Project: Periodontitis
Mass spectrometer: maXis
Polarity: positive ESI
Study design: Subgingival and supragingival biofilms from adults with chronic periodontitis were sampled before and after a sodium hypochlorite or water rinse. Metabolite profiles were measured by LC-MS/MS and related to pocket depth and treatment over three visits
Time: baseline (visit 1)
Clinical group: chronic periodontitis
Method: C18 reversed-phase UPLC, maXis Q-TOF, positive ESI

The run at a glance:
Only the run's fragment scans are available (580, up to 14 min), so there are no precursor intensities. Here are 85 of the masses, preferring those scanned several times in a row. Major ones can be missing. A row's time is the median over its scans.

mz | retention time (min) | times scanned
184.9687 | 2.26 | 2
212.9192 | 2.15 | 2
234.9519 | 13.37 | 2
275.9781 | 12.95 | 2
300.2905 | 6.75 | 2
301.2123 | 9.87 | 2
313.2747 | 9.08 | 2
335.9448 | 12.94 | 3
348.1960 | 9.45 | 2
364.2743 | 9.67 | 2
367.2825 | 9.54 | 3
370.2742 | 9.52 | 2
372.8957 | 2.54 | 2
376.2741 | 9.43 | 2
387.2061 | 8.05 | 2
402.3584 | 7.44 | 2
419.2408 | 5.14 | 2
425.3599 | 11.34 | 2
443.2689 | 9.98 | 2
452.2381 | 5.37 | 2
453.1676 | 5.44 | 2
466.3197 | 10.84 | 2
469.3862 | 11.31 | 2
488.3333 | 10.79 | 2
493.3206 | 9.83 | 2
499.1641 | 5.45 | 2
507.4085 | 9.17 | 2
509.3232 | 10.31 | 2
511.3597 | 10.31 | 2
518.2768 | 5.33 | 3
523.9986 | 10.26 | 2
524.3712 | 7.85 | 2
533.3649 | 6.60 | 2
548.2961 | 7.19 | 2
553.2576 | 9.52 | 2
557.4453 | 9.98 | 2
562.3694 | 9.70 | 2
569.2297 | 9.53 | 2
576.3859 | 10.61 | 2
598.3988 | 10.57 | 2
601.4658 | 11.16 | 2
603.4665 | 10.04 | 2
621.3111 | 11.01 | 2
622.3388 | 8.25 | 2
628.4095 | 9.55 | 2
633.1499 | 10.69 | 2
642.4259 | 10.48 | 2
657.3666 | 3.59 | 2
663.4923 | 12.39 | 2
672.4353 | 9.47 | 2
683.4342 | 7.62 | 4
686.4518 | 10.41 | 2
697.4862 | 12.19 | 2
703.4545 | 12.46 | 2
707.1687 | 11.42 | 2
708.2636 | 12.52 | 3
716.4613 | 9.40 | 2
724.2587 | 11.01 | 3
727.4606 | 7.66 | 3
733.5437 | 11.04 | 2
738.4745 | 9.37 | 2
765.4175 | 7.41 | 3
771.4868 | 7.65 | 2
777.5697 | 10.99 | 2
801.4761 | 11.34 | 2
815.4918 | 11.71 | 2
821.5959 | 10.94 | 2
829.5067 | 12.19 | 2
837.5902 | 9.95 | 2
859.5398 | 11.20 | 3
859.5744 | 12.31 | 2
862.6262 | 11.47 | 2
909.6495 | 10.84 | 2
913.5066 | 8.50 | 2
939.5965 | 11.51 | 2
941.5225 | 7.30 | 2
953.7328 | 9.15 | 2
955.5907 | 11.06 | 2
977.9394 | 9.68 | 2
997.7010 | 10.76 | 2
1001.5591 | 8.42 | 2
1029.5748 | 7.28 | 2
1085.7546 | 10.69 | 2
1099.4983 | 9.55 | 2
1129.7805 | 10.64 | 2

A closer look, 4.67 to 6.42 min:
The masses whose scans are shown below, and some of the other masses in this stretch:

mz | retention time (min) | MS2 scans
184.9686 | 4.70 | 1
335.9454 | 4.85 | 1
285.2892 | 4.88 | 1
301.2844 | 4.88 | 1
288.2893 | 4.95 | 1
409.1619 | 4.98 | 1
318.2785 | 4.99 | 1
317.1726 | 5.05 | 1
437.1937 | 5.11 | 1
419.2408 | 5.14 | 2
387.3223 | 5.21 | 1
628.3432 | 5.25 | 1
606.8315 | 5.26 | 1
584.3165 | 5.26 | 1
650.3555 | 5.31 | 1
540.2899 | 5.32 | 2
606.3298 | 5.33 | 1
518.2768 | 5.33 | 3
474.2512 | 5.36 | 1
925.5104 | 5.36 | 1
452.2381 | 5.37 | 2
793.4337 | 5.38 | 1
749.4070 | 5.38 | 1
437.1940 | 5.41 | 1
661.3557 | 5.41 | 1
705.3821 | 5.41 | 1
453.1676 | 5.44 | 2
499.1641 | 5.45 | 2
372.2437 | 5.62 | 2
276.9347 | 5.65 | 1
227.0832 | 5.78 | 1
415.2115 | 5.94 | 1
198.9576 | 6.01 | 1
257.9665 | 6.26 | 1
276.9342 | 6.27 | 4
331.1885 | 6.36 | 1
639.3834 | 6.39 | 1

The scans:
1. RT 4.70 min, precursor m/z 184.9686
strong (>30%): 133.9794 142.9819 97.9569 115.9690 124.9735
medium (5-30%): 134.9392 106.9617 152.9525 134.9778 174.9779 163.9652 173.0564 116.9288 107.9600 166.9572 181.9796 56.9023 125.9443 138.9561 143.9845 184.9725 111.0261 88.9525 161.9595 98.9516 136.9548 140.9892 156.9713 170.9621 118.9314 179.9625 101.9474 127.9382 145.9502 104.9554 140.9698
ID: Likely inorganic or metal-containing ion. Estimated probability 0.80.

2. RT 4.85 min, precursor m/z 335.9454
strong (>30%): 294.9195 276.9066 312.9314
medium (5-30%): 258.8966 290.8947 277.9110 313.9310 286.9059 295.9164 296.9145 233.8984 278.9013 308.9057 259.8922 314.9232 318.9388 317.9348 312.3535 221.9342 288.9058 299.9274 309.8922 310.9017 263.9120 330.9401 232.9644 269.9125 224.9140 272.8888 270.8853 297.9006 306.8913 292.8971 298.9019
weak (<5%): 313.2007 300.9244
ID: Likely inorganic or metal-containing ion. Estimated probability 0.80.

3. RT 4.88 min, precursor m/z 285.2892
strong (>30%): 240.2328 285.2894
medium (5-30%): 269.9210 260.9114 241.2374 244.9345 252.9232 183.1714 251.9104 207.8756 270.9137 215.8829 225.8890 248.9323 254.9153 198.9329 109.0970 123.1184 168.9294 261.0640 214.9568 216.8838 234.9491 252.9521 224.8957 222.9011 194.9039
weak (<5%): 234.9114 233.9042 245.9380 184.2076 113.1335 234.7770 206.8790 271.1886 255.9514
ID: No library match. No formula scored well. Precursor loses C2H7N to 240.2328.

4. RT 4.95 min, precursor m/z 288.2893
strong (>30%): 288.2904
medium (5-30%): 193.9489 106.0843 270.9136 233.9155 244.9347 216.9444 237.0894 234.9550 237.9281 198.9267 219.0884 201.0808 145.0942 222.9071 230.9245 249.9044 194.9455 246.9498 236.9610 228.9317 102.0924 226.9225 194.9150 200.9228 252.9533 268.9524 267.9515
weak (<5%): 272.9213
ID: Ion formula probably C17H38NO2+. A better scan would help confirm this.

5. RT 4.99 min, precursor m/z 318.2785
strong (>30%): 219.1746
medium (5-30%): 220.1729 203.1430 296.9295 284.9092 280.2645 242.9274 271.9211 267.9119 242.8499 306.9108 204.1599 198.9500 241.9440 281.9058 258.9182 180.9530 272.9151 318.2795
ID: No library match. Formula candidates: C21H36NO+ 0.10.

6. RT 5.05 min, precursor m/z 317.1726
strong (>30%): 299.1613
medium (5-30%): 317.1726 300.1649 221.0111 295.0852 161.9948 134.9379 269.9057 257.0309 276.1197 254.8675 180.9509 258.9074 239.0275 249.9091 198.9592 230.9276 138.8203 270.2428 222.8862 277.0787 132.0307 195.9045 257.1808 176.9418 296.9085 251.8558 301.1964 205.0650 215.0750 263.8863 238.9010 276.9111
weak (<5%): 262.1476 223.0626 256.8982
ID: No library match. Formula candidates: C19H25O4+ 0.27. Precursor loses H2O to 299.1613.

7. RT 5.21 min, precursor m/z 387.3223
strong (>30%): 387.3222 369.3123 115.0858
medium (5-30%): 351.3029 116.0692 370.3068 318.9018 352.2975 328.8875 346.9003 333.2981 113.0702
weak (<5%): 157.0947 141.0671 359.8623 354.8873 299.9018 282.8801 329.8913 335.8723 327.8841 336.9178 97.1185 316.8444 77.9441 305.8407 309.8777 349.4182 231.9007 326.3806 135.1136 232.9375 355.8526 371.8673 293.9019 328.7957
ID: Peaks explained: 369.3123 C21H41N2O3+, 351.3029 C21H39N2O2+, 116.0692 C5H10NO2+, 115.0858 C5H11N2O+. Ion C21H43N2O4+, likely [M+H]+ of C21H42N2O4; structure open. Estimated probability 0.89.

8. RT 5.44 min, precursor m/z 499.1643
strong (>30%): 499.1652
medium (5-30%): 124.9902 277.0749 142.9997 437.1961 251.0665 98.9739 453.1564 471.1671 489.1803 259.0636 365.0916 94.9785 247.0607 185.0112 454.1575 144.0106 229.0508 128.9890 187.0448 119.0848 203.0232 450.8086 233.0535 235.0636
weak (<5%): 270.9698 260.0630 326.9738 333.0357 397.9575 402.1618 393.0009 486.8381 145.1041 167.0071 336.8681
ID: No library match. No formula scored well. Precursor loses CO to 471.1671, CH2O2 to 453.1564.

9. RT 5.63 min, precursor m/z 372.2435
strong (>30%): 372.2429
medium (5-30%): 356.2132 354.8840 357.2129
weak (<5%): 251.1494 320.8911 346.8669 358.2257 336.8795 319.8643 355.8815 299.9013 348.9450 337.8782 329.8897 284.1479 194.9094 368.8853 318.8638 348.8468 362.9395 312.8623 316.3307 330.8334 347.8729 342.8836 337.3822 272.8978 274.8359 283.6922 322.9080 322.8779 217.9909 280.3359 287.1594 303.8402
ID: Assigned product ions: 358.2257 C24H28N3+, 356.2132 C24H26N3+. [M]+ of C25H30N3; best candidate, uncertain: Gentian violet cation, CN(C)c1ccc(C(=C2C=CC(=[N+](C)C)C=C2)c2ccc(N(C)C)cc2)cc1.

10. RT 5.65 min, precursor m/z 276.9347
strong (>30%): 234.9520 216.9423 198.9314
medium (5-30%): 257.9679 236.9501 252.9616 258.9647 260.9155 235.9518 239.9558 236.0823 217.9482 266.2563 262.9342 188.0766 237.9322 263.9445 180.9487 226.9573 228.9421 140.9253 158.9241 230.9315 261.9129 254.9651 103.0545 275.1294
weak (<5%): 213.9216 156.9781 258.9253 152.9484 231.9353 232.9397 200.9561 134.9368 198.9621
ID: Likely inorganic or metal-containing ion. Estimated probability 0.80.

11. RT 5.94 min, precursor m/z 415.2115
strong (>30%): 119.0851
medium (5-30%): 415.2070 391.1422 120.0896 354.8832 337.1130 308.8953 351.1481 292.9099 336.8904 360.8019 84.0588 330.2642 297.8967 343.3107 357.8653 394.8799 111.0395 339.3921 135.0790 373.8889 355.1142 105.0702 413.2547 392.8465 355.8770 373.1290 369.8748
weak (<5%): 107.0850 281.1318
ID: Assigned product ions: 135.0790 C9H11O+, 119.0851 C9H11+, 107.0850 C8H11+, 105.0702 C8H9+. Ion formula probably C24H31O6+. Estimated probability 0.73.

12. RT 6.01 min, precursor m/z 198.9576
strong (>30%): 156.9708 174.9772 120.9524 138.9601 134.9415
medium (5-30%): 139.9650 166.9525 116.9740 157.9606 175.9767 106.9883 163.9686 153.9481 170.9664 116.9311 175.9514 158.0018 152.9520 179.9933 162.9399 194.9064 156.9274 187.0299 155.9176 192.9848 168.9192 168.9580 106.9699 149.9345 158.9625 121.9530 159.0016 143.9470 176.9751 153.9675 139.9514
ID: Likely inorganic or metal-containing ion. Estimated probability 0.80.

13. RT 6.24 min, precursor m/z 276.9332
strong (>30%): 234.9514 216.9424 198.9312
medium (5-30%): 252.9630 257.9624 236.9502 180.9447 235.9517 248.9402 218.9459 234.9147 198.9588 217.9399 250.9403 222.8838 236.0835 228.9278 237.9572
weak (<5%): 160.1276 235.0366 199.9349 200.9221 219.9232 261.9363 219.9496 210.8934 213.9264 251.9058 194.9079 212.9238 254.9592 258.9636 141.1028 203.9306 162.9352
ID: Likely inorganic or metal-containing ion. Estimated probability 0.80.

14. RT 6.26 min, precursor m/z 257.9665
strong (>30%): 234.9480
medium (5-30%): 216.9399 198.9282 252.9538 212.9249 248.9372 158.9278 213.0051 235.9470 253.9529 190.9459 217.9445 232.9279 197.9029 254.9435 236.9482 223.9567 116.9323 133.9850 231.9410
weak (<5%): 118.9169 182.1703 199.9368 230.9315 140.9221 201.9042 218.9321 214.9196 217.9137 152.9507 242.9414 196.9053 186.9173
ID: Likely inorganic or metal-containing ion. Estimated probability 0.80.

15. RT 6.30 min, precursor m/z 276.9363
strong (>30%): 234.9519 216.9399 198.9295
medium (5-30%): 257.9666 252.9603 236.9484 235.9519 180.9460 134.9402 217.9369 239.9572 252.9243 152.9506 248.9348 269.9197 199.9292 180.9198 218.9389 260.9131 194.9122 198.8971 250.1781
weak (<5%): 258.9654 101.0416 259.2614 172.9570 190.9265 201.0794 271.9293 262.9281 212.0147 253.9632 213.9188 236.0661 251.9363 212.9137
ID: Likely inorganic or metal-containing ion. Estimated probability 0.80.

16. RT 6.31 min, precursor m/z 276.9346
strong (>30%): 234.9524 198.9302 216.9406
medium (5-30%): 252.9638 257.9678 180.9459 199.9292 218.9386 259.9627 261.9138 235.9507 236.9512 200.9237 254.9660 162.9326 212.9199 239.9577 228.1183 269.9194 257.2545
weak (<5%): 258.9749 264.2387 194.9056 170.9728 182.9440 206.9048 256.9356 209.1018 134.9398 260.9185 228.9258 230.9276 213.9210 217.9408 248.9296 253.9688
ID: Likely inorganic or metal-containing ion. Estimated probability 0.80.

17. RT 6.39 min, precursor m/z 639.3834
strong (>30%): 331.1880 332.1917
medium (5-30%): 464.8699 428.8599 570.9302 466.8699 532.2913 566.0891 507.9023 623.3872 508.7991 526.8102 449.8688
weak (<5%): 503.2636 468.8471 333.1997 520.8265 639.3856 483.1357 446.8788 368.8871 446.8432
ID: Ion formula probably C36H56NaO8+. A better scan would help confirm this. Estimated probability 0.75.

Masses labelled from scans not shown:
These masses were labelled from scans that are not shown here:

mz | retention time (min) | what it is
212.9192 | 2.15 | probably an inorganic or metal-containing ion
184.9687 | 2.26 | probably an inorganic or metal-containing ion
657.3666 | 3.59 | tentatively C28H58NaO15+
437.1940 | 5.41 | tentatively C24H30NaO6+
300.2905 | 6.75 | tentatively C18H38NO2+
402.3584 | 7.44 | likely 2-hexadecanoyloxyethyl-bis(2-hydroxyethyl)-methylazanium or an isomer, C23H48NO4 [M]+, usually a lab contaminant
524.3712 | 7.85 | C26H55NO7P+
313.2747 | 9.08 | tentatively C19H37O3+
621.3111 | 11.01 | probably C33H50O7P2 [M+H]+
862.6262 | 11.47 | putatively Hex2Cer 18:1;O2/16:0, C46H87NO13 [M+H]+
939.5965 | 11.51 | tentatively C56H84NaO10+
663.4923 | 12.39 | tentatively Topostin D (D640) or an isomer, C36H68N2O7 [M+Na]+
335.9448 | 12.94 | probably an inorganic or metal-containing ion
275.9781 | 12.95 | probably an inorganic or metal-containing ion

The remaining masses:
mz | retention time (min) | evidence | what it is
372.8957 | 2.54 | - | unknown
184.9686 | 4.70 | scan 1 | probably an inorganic or metal-containing ion
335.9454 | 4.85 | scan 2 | probably an inorganic or metal-containing ion
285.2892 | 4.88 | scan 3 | unknown
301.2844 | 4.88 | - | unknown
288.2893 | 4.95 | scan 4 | tentatively C17H38NO2+
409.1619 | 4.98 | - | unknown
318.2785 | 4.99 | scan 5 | unknown
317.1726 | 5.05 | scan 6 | unknown
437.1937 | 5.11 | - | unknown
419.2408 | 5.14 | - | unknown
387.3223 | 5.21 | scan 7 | probably C21H42N2O4 [M+H]+
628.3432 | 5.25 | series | likely a PEG-type polymer or detergent, one of a series 44.026 Da apart in neutral mass
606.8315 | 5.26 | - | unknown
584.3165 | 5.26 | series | likely a PEG-type polymer or detergent, one of a series 44.026 Da apart in neutral mass
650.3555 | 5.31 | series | likely a PEG-type polymer or detergent, one of a series 44.026 Da apart in neutral mass
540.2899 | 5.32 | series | likely a PEG-type polymer or detergent, one of a series 44.026 Da apart in neutral mass
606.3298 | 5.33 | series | likely a PEG-type polymer or detergent, one of a series 44.026 Da apart in neutral mass
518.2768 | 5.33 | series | likely a PEG-type polymer or detergent, one of a series 44.026 Da apart in neutral mass
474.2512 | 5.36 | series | likely a PEG-type polymer or detergent, one of a series 44.026 Da apart in neutral mass
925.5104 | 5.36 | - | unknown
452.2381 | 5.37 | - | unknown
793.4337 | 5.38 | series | likely a PEG-type polymer or detergent, one of a series 44.026 Da apart in neutral mass
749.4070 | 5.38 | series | likely a PEG-type polymer or detergent, one of a series 44.026 Da apart in neutral mass
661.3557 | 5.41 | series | likely a PEG-type polymer or detergent, one of a series 44.026 Da apart in neutral mass
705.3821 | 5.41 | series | likely a PEG-type polymer or detergent, one of a series 44.026 Da apart in neutral mass
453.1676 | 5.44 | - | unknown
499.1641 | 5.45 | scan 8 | unknown
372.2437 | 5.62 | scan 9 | tentatively Gentian violet cation, C25H30N3 [M]+, usually a lab contaminant
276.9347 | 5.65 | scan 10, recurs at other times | probably an inorganic or metal-containing ion (perhaps background, or a peak's tail)
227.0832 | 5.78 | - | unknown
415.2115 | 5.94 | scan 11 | tentatively C24H31O6+
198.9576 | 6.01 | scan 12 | probably an inorganic or metal-containing ion
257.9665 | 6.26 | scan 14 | probably an inorganic or metal-containing ion
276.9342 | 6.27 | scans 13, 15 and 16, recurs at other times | probably an inorganic or metal-containing ion (perhaps background, or a peak's tail)
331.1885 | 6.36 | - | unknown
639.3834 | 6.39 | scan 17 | tentatively C36H56NaO8+
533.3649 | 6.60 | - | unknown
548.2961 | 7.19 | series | likely a PEG-type polymer or detergent, one of a series 44.026 Da apart in neutral mass
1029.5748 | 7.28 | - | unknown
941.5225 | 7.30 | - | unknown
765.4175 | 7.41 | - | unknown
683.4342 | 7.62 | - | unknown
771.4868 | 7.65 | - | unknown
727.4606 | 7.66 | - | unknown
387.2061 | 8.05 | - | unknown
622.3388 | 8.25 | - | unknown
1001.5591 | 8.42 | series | likely a PEG-type polymer or detergent, one of a series 44.026 Da apart in neutral mass
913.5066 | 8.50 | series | likely a PEG-type polymer or detergent, one of a series 44.026 Da apart in neutral mass
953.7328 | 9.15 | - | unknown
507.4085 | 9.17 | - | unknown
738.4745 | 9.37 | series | likely a PEG-type polymer or detergent, one of a series 44.026 Da apart in neutral mass
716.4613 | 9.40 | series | likely a PEG-type polymer or detergent, one of a series 44.026 Da apart in neutral mass
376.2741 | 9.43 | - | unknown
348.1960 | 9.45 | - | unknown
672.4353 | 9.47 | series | likely a PEG-type polymer or detergent, one of a series 44.026 Da apart in neutral mass
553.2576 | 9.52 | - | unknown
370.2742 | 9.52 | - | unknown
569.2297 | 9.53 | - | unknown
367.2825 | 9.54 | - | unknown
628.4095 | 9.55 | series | likely a PEG-type polymer or detergent, one of a series 44.026 Da apart in neutral mass
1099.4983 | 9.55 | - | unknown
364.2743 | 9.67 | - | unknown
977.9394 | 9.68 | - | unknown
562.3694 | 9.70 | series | likely a PEG-type polymer or detergent, one of a series 44.026 Da apart in neutral mass
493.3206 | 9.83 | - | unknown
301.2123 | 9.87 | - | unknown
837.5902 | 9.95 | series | likely a PEG-type polymer or detergent, one of a series 44.026 Da apart in neutral mass
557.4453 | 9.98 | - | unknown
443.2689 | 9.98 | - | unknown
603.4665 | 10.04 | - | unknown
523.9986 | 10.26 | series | likely a PEG-type polymer or detergent, one of a series 44.026 Da apart in neutral mass
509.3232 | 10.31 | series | likely a PEG-type polymer or detergent, one of a series 44.026 Da apart in neutral mass
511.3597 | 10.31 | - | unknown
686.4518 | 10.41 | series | likely a PEG-type polymer or detergent, one of a series 44.026 Da apart in neutral mass
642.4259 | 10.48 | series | likely a PEG-type polymer or detergent, one of a series 44.026 Da apart in neutral mass
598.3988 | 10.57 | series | likely a PEG-type polymer or detergent, one of a series 44.026 Da apart in neutral mass
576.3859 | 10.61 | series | likely a PEG-type polymer or detergent, one of a series 44.026 Da apart in neutral mass
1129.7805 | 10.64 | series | likely a PEG-type polymer or detergent, one of a series 44.026 Da apart in neutral mass
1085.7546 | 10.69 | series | likely a PEG-type polymer or detergent, one of a series 44.026 Da apart in neutral mass
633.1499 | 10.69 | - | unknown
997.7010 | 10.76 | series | likely a PEG-type polymer or detergent, one of a series 44.026 Da apart in neutral mass
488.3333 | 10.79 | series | likely a PEG-type polymer or detergent, one of a series 44.026 Da apart in neutral mass
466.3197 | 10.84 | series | likely a PEG-type polymer or detergent, one of a series 44.026 Da apart in neutral mass
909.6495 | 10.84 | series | likely a PEG-type polymer or detergent, one of a series 44.026 Da apart in neutral mass
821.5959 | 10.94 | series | likely a PEG-type polymer or detergent, one of a series 44.026 Da apart in neutral mass
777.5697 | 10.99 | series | likely a PEG-type polymer or detergent, one of a series 44.026 Da apart in neutral mass
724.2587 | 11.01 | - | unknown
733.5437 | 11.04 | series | likely a PEG-type polymer or detergent, one of a series 44.026 Da apart in neutral mass
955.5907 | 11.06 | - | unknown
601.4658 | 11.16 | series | likely a PEG-type polymer or detergent, one of a series 44.026 Da apart in neutral mass
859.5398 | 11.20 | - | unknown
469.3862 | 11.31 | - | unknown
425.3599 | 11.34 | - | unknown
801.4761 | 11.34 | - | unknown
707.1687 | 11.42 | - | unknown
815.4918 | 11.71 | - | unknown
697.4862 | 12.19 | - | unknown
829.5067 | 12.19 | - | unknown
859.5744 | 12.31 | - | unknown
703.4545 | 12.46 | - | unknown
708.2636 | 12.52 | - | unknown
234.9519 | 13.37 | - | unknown